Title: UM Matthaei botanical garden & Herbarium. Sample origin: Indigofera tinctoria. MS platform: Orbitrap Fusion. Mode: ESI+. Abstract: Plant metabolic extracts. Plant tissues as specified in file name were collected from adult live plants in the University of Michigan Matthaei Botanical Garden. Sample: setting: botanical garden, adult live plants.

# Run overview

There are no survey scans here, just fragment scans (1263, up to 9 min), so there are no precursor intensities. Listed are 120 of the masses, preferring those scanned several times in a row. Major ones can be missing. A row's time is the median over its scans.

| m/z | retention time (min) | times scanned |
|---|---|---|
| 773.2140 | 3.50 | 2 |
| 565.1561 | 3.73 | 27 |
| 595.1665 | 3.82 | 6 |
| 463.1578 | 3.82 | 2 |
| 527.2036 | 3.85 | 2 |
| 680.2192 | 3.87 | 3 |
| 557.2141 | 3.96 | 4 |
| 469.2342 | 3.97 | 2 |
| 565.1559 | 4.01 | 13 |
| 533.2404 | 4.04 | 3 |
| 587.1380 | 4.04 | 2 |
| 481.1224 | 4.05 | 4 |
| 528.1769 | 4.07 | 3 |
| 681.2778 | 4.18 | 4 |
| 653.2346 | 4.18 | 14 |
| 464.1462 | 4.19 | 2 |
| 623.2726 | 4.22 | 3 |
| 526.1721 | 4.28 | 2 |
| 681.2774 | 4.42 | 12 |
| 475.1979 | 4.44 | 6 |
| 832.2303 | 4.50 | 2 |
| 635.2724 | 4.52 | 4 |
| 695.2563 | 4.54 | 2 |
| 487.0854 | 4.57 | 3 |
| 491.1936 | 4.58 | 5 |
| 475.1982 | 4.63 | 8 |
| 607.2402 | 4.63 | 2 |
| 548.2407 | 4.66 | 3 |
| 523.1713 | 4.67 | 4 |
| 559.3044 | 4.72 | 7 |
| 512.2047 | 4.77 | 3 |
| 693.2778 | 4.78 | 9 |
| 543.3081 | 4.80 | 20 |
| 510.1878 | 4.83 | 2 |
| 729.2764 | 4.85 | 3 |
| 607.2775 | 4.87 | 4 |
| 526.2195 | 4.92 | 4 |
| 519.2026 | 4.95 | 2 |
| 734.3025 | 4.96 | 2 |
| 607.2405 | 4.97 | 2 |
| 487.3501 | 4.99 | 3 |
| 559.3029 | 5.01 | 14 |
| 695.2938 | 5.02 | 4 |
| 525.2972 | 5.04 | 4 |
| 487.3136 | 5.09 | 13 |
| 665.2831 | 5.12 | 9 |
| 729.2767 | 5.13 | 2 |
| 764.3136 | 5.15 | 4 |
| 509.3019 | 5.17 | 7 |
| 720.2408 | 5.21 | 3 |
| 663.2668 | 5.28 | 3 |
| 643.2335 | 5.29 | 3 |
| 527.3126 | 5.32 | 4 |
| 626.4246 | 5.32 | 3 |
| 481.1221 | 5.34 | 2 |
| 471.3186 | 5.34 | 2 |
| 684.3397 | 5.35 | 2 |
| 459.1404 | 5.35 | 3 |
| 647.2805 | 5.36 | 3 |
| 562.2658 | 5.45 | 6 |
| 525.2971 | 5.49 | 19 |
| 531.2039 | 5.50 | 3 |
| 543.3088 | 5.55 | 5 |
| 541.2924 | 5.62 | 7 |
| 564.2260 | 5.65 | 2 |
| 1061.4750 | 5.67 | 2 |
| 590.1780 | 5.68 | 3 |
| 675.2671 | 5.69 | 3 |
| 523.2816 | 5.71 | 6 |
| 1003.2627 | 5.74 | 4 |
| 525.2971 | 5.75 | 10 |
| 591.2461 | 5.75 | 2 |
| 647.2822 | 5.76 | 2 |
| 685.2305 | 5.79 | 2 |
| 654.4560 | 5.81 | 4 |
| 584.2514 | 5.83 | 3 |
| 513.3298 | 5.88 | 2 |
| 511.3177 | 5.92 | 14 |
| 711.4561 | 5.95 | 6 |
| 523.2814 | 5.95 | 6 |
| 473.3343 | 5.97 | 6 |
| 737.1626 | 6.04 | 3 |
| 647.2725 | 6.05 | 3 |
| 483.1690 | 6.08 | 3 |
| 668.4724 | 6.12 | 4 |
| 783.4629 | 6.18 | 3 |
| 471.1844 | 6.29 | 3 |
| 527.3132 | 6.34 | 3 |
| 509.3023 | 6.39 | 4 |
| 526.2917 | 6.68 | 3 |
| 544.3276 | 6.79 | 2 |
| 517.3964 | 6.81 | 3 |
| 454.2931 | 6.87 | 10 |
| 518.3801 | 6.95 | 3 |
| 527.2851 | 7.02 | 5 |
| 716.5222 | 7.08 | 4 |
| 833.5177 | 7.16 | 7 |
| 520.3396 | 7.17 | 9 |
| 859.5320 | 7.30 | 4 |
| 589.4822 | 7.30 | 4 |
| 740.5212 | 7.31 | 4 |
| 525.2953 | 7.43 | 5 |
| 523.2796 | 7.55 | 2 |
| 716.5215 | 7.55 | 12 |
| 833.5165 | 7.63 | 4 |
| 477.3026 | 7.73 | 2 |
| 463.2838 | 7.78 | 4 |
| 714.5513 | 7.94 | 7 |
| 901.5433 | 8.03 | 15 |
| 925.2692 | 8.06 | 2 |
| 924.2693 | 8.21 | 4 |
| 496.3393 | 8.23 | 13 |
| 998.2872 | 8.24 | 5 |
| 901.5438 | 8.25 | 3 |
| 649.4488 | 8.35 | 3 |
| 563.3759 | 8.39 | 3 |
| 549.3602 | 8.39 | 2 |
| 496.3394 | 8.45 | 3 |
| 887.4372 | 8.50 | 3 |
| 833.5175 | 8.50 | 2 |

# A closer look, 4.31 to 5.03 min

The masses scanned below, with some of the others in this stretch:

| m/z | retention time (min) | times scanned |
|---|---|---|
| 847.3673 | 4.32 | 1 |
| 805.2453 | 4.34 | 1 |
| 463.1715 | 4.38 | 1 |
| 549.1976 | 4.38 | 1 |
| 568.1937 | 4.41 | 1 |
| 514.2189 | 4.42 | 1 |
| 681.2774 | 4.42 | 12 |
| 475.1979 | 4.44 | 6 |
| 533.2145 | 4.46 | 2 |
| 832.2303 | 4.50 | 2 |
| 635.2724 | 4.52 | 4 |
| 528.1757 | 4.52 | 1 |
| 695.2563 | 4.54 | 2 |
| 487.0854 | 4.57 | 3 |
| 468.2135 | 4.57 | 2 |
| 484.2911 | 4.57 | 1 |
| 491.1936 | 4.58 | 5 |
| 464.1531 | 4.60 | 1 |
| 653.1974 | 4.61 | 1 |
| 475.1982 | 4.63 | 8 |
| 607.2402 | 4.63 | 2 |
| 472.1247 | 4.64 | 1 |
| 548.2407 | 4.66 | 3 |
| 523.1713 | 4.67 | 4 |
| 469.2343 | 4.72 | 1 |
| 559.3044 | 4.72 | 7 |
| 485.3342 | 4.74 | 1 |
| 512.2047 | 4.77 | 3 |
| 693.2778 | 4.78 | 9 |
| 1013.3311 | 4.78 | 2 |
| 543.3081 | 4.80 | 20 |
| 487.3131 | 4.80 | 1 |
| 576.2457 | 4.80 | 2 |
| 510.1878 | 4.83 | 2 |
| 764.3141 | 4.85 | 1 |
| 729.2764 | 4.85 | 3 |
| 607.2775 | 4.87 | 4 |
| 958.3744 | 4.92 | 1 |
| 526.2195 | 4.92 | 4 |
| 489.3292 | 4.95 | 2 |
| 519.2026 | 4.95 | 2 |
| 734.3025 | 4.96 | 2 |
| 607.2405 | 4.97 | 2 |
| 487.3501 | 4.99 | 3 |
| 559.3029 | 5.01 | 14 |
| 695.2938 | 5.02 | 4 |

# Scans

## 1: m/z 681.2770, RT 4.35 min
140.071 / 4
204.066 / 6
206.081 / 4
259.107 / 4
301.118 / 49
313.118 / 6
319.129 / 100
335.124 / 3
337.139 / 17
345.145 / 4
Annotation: Ion formula probably C33H45O15+. Another ion of the same compound would help confirm this. Much of the strong signal is not assigned to this ion.

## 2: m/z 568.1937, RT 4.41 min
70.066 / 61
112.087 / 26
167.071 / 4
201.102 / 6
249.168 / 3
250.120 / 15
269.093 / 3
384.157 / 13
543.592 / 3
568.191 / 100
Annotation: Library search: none. No confident formula. Low-mass fragments fit 167.071 C9H11O3+, 70.066 C4H8N+.

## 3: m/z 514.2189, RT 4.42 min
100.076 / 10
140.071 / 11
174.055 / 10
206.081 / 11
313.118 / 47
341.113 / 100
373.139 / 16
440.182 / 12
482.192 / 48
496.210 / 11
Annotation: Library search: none. Ranked ion formulas (unconfirmed): C26H32N3O8+ 0.31. Mass differences fit H2O to 496.210, CH4O to 482.192. Low-mass fragments fit 140.071 C7H10NO2+, 100.076 C5H10NO+.

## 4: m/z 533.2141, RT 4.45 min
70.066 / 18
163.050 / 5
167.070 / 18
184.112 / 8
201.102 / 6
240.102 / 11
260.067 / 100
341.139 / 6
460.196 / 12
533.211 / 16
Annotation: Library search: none. Ranked ion formulas (unconfirmed): C27H37N2O5S2+ 0.22. Low-mass fragments fit 70.066 C4H8N+.

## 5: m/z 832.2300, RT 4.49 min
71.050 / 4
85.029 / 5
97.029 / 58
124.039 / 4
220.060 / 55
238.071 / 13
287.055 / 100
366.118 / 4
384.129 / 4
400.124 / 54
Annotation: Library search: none. No confident formula. Low-mass fragments fit 97.029 C5H5O2+, 85.029 C4H5O2+.

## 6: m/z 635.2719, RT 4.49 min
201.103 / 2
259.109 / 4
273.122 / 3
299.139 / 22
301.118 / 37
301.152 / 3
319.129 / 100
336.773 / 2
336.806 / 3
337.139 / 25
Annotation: Ion formula probably C33H39N4O9+. A better scan would help confirm this.
Peaks:
337.139: C16H21N2O6+
319.129: C16H19N2O5+
301.118: C16H17N2O4+
299.139: C17H19N2O3+

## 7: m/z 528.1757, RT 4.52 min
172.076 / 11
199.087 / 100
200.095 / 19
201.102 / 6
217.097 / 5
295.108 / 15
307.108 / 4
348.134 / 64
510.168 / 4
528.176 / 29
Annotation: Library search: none. Ranked ion formulas (unconfirmed): C29H26N3O7+ 0.14.

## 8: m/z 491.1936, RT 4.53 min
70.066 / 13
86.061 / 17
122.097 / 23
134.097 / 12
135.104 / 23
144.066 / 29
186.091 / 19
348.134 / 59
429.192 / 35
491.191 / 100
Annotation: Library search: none. No confident formula. Low-mass fragments fit 144.066 C6H10NO3+, 134.097 C9H12N+, 122.097 C8H12N+, 86.061 C4H8NO+, 70.066 C4H8N+.

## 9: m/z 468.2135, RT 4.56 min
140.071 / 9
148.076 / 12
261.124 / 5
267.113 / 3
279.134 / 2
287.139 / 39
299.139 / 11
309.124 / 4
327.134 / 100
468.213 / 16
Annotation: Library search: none. Ranked ion formulas (unconfirmed): C25H30N3O6+ 0.76. The first would be C25H29N3O6 as [M+H]+. Under C25H30N3O6+: assigned ions: 327.134 C18H19N2O4+, 309.124 C18H17N2O3+, 299.139 C17H19N2O3+, 287.139 C16H19N2O3+, 261.124 C14H17N2O3+, 148.076 C9H10NO+, 140.071 C7H10NO2+.

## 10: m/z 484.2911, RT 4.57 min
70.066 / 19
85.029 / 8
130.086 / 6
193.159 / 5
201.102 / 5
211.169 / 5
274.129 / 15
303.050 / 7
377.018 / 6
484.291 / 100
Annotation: Ion formula probably C25H42NO8+.
Peaks:
484.291: precursor
274.129: C12H20NO6+
211.169: C13H23O2+
193.159: C13H21O+
130.086: C6H12NO2+
85.029: C4H5O2+
70.066: C4H8N+

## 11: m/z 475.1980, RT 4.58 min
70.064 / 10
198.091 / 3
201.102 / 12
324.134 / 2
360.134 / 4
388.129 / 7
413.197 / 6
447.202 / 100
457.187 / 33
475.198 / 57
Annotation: Ion C26H27N4O5+, likely [M+H]+ of C26H26N4O5; structure open.
Peaks:
475.198: precursor
457.187: C26H25N4O4+ (H2O lost)
447.202: C25H27N4O4+ (CO lost)
413.197: C25H25N4O2+ (CH2O3 lost)
388.129: C22H18N3O4+ (C4H9NO lost)
201.102: C12H13N2O+

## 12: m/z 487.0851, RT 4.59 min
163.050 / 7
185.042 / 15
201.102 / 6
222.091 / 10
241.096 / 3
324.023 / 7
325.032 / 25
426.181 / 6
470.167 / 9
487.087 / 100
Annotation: Tentatively Hyperoside, O=c1c(OC2OC(CO)C(O)C(O)C2O)c(-c2ccc(O)c(O)c2)oc2cc(O)cc(O)c12 or a related isomer (C21H20O12, [M+Na]+). Class: Flavonoids.
Structure candidates for C21H20O12 [M+Na]+, most likely first:
Hyperoside, O=c1c(OC2OC(CO)C(O)C(O)C2O)c(-c2ccc(O)c(O)c2)oc2cc(O)cc(O)c12 13%
O=c1c(OC2OC(CO)C(O)C(O)C2O)c(-c2cc(O)cc(O)c2)oc2cc(O)cc(O)c12 5%
Isoquercitroside, O=c1c(OC2OC(C(O)CO)C(O)C2O)c(-c2ccc(O)c(O)c2)oc2cc(O)cc(O)c12 5%
Spiraeoside, O=c1c(O)c(-c2ccc(OC3OC(CO)C(O)C(O)C3O)c(O)c2)oc2cc(O)cc(O)c12 4%
O=c1cc2oc(-c3ccc(O)c(O)c3)c(OC3OC(CO)C(O)C(O)C3O)c(O)c-2c(O)c1 4%
none of these 69%
Peaks:
487.087: precursor
325.032: C15H10NaO7+ (C6H10O5 lost)
324.023: C15H9NaO7+•
185.042: C6H10NaO5+

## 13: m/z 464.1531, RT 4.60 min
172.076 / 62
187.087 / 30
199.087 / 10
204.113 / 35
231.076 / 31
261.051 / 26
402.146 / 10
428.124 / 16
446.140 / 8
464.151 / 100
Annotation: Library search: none. No confident formula.

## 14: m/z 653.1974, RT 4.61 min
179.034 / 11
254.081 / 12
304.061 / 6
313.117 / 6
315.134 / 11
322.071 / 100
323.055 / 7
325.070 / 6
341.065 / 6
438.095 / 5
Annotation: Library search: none. Ranked ion formulas (unconfirmed): C32H33N2O13+ 0.10.

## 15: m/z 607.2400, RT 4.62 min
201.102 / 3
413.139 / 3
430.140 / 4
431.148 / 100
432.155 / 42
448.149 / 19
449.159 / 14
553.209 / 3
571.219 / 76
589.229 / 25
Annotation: Ion formula probably C30H39O13+. A better scan would help confirm this. Much of the strong signal is not assigned to this ion.

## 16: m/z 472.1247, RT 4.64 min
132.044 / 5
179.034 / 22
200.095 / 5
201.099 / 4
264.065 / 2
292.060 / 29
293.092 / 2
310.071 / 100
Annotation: Ion C23H22NO10+, likely [M+H]+ of C23H21NO10; structure open.
Peaks:
310.071: C17H12NO5+ (C6H10O5 lost)
292.060: C17H10NO4+ (C6H12O6 lost)
179.034: C9H7O4+
132.044: C8H6NO+

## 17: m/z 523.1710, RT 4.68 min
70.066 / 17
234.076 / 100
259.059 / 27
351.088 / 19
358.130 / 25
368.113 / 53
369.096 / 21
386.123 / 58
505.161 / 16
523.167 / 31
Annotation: Ion C27H27N2O9+, likely [M+H]+ of C27H26N2O9; structure open.
Peaks:
523.167: precursor
505.161: C27H25N2O8+ (H2O lost)
386.123: C20H20NO7+ (C7H7NO2 lost)
369.096: C20H17O7+ (C7H10N2O2 lost)
368.113: C20H18NO6+ (C7H9NO3 lost)
358.130: C19H20NO6+ (C8H7NO3 lost)
351.088: C20H15O6+ (C7H12N2O3 lost)
259.059: C14H11O5+
234.076: C12H12NO4+
70.066: C4H8N+

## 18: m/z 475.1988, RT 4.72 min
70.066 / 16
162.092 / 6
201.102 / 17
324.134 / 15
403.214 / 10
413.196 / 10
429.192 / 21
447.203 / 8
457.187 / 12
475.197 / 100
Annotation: Ion formula probably C26H27N4O5+.
Peaks:
475.197: precursor
457.187: C26H25N4O4+ (H2O lost)
447.203: C25H27N4O4+ (CO lost)
429.192: C25H25N4O3+ (CH2O2 lost)
413.196: C25H25N4O2+ (CH2O3 lost)
403.214: C24H27N4O2+ (C2O3 lost)
324.134: C18H18N3O3+ (C8H9NO2 lost)
201.102: C12H13N2O+
162.092: C10H12NO+
70.066: C4H8N+

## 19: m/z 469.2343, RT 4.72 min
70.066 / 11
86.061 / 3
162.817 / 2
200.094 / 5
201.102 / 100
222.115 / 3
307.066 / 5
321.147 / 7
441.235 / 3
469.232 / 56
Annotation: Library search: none. No confident formula. Low-mass fragments fit 70.066 C4H8N+.

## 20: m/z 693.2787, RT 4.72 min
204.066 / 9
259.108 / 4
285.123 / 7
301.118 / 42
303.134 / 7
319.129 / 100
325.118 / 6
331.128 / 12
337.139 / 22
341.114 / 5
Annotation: Ion formula probably C35H41N4O11+. Class: Tetrapyrroles and derivatives.
Peaks:
341.114: C18H17N2O5+
337.139: C16H21N2O6+
331.128: C17H19N2O5+
325.118: C18H17N2O4+
319.129: C16H19N2O5+
303.134: C16H19N2O4+
301.118: C16H17N2O4+
285.123: C16H17N2O3+
204.066: C11H10NO3+

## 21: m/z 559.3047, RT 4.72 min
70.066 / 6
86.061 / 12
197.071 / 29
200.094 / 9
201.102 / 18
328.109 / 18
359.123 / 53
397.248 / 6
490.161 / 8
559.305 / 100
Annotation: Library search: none. No confident formula. Low-mass fragments fit 86.061 C4H8NO+, 70.066 C4H8N+.

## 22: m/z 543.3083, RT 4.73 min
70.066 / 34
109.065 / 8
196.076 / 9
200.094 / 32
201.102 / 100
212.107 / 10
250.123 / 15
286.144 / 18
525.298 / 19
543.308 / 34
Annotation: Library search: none. Ranked ion formulas (unconfirmed): C30H43N2O7+ 0.33; C27H47N2O7S+ 0.15. Mass differences fit H2O to 525.298. Low-mass fragments fit 109.065 C7H9O+, 70.066 C4H8N+.

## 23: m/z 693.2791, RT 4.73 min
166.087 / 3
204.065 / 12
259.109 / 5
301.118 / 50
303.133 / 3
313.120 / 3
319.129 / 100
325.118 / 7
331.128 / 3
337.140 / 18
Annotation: Ion formula probably C35H41N4O11+. Class: Tetrapyrroles and derivatives.
Peaks:
337.140: C16H21N2O6+
325.118: C18H17N2O4+
319.129: C16H19N2O5+
301.118: C16H17N2O4+
259.109: C14H15N2O3+
204.065: C11H10NO3+

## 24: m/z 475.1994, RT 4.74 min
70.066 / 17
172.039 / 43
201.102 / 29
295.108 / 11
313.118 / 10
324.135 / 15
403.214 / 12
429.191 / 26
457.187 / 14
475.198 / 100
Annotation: Ion formula probably C26H27N4O5+.
Peaks:
475.198: precursor
457.187: C26H25N4O4+ (H2O lost)
429.191: C25H25N4O3+ (CH2O2 lost)
403.214: C24H27N4O2+ (C2O3 lost)
324.135: C18H18N3O3+ (C8H9NO2 lost)
313.118: C17H17N2O4+ (C9H10N2O lost)
295.108: C17H15N2O3+ (C9H12N2O2 lost)
201.102: C12H13N2O+
172.039: C10H6NO2+
70.066: C4H8N+

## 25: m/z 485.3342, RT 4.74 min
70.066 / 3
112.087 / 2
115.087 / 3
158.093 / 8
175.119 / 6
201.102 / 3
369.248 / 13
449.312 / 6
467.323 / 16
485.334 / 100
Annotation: Ion C24H45N4O6+, likely [M+H]+ of C24H44N4O6; structure open. Class: Carboxylic acids and derivatives.
Peaks:
485.334: precursor
467.323: C24H43N4O5+ (H2O lost)
449.312: C24H41N4O4+ (2 H2O lost)
369.248: C18H33N4O4+ (C6H12O2 lost)
201.102: C12H13N2O+
175.119: C6H15N4O2+
158.093: C6H12N3O2+
115.087: C5H11N2O+
112.087: C5H10N3+
70.066: C4H8N+

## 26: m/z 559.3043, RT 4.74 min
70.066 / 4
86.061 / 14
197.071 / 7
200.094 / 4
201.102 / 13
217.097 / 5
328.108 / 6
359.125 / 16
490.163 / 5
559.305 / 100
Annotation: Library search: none. No confident formula. Low-mass fragments fit 86.061 C4H8NO+, 70.066 C4H8N+.

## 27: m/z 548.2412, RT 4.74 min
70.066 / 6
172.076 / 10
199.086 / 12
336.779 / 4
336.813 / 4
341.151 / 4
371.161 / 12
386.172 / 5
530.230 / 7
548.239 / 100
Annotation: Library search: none. Ranked ion formulas (unconfirmed): C27H38N3O7S+ 0.09. Mass differences fit H2O to 530.230. Low-mass fragments fit 70.066 C4H8N+.

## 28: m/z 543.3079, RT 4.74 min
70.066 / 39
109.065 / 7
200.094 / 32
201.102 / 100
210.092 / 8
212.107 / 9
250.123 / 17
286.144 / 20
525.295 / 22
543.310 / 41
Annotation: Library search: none. Ranked ion formulas (unconfirmed): C30H43N2O7+ 0.43. Low-mass fragments fit 109.065 C7H9O+, 70.066 C4H8N+.

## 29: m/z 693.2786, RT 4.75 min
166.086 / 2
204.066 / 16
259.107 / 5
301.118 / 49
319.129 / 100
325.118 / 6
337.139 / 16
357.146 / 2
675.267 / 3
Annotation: Ion formula probably C35H41N4O11+. Class: Tetrapyrroles and derivatives.
Peaks:
337.139: C16H21N2O6+
325.118: C18H17N2O4+
319.129: C16H19N2O5+
301.118: C16H17N2O4+
259.107: C14H15N2O3+
204.066: C11H10NO3+

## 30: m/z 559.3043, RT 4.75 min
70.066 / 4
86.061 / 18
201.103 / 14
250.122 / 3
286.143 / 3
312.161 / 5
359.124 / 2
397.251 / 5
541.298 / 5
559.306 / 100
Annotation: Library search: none. Ranked ion formulas (unconfirmed): C30H43N2O8+ 0.24. Mass differences fit C6H10O5 to 397.251. Low-mass fragments fit 86.061 C4H8NO+, 70.066 C4H8N+.

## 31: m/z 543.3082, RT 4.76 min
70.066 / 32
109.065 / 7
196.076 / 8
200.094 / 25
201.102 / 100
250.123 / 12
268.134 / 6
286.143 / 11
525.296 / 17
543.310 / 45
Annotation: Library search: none. Ranked ion formulas (unconfirmed): C30H43N2O7+ 0.46. Mass differences fit H2O to 525.296. Low-mass fragments fit 109.065 C7H9O+, 70.066 C4H8N+.

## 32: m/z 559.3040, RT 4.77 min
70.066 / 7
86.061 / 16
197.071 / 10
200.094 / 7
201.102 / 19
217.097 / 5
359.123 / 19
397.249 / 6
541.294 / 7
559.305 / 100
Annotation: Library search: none. Ranked ion formulas (unconfirmed): C30H43N2O8+ 0.11. Mass differences fit H2O to 541.294. Low-mass fragments fit 86.061 C4H8NO+, 70.066 C4H8N+.

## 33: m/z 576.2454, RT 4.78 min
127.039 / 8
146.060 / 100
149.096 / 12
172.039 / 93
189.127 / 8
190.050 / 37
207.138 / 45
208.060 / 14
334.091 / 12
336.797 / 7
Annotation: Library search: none. Ranked ion formulas (unconfirmed): C29H38NO11+ 0.36.

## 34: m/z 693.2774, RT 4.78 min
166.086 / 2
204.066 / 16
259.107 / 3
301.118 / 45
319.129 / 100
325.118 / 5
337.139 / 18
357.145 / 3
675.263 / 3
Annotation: Ion C35H41N4O11+, likely [M+H]+ of C35H40N4O11; structure open. Class: Tetrapyrroles and derivatives.
Structure candidates for C35H40N4O11 [M+H]+, most likely first:
COC(=O)C1C(=O)c2c([nH]c(Cc3[nH]c(C=O)c(C)c3CCO)c2C)C1c1[nH]c(C=C2NC(=O)C(C(O)CO)=C2CO)c(C)c1CCC(=O)O (in silico) 11%
none of these 89%
Peaks:
337.139: C16H21N2O6+
325.118: C18H17N2O4+
319.129: C16H19N2O5+
301.118: C16H17N2O4+
204.066: C11H10NO3+

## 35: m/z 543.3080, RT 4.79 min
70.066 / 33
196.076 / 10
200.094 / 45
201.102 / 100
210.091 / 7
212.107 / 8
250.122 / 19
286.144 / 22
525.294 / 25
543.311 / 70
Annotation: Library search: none. Ranked ion formulas (unconfirmed): C30H43N2O7+ 0.41. Low-mass fragments fit 70.066 C4H8N+.

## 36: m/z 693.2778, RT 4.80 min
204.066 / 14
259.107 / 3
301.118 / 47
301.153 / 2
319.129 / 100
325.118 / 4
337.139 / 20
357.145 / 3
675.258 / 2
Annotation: Ion formula probably C35H41N4O11+. Class: Tetrapyrroles and derivatives.
Peaks:
337.139: C16H21N2O6+
325.118: C18H17N2O4+
319.129: C16H19N2O5+
301.118: C16H17N2O4+
204.066: C11H10NO3+

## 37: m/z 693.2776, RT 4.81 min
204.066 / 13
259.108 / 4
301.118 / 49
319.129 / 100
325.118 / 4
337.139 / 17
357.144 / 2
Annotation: Ion formula probably C35H41N4O11+. Class: Tetrapyrroles and derivatives.
Peaks:
337.139: C16H21N2O6+
319.129: C16H19N2O5+
301.118: C16H17N2O4+
204.066: C11H10NO3+

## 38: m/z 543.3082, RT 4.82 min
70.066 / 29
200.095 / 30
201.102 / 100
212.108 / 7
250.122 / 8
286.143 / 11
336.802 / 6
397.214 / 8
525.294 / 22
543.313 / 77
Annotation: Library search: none. Ranked ion formulas (unconfirmed): C30H43N2O7+ 0.26. Low-mass fragments fit 70.066 C4H8N+.

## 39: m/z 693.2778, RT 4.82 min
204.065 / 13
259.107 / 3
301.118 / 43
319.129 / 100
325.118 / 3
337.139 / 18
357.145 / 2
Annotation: Ion formula probably C35H41N4O11+. Class: Tetrapyrroles and derivatives.
Peaks:
337.139: C16H21N2O6+
319.129: C16H19N2O5+
301.118: C16H17N2O4+
204.065: C11H10NO3+

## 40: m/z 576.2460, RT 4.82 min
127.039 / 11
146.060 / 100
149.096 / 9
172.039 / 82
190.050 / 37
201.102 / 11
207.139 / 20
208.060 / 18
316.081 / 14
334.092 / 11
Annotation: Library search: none. Ranked ion formulas (unconfirmed): C29H38NO11+ 0.17. Low-mass fragments fit 127.039 C6H7O3+.

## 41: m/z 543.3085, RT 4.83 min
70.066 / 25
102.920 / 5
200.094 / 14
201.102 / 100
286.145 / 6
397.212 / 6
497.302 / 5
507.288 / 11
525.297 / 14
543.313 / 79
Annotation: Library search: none. Ranked ion formulas (unconfirmed): C30H43N2O7+ 0.42. Mass differences fit H2O to 525.297, 2 H2O to 507.288. Low-mass fragments fit 70.066 C4H8N+.

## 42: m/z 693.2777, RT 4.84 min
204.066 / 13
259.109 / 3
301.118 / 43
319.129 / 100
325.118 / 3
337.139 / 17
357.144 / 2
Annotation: Ion formula probably C35H41N4O11+. Class: Tetrapyrroles and derivatives.
Peaks:
337.139: C16H21N2O6+
319.129: C16H19N2O5+
301.118: C16H17N2O4+
204.066: C11H10NO3+

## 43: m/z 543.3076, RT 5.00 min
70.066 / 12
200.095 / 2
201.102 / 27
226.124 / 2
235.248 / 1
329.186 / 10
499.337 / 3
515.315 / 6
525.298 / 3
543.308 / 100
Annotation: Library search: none. Ranked ion formulas (unconfirmed): C30H43N2O7+ 0.64. The first would be C30H42N2O7 as [M+H]+. Under C30H43N2O7+: assigned ions: 525.298 C30H41N2O6+, 515.315 C29H43N2O6+, 329.186 C19H25N2O3+, 226.124 C15H16NO+, 201.102 C12H13N2O+, 70.066 C4H8N+. Mass differences fit H2O to 525.298, CO to 515.315.

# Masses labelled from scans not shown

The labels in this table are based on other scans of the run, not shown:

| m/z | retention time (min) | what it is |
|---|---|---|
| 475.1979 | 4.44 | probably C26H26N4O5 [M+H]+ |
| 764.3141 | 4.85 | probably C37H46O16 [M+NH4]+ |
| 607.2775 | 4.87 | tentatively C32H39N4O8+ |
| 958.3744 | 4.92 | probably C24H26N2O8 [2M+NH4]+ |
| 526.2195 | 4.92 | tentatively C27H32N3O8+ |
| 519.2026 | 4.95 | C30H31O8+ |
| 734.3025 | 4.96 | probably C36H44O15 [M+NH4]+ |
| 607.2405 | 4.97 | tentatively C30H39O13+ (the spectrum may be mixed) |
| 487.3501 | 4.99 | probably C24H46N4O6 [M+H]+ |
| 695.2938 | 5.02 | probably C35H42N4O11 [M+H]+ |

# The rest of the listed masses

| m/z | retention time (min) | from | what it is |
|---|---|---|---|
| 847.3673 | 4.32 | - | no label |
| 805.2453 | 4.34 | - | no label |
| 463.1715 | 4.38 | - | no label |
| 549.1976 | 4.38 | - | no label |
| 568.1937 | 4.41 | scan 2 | no label |
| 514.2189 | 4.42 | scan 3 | no label |
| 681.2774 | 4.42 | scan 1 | tentatively C33H45O15+ (the spectrum may be mixed) |
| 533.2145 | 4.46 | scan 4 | no label |
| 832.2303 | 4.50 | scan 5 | no label |
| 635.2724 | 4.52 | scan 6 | tentatively C33H39N4O9+ |
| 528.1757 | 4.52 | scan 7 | no label |
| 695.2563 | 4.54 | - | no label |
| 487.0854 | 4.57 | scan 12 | tentatively Hyperoside or an isomer, C21H20O12 [M+Na]+ |
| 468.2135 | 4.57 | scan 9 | no label |
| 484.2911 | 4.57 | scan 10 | tentatively C25H42NO8+ |
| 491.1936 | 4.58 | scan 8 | no label |
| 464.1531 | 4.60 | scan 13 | no label |
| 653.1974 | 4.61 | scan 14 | no label |
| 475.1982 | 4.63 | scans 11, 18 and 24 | probably C26H26N4O5 [M+H]+ |
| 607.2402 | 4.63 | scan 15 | tentatively C30H39O13+ (the spectrum may be mixed) |
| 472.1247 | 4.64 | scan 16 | probably C23H21NO10 [M+H]+ |
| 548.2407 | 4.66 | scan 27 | no label |
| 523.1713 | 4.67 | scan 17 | probably C27H26N2O9 [M+H]+ |
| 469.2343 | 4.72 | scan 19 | no label |
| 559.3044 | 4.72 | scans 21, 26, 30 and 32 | no label |
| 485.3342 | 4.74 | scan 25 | probably C24H44N4O6 [M+H]+ |
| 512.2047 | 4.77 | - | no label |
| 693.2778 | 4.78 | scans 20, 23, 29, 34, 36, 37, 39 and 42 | probably C35H40N4O11 [M+H]+ |
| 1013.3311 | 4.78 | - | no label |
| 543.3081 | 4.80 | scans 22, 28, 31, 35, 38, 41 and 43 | no label |
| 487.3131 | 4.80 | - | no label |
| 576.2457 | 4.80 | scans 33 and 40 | no label |
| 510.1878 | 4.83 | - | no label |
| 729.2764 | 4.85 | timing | probably [M+H-H2O]+ of the molecule that gives 764.3141 (C37H46O16) |
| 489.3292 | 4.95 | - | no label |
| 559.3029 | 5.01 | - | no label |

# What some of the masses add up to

- At 4.85 min, 2 masses probably come from one molecule, C37H46O16: 764.3141 [M+NH4]+ and 729.2764 [M+H-H2O]+.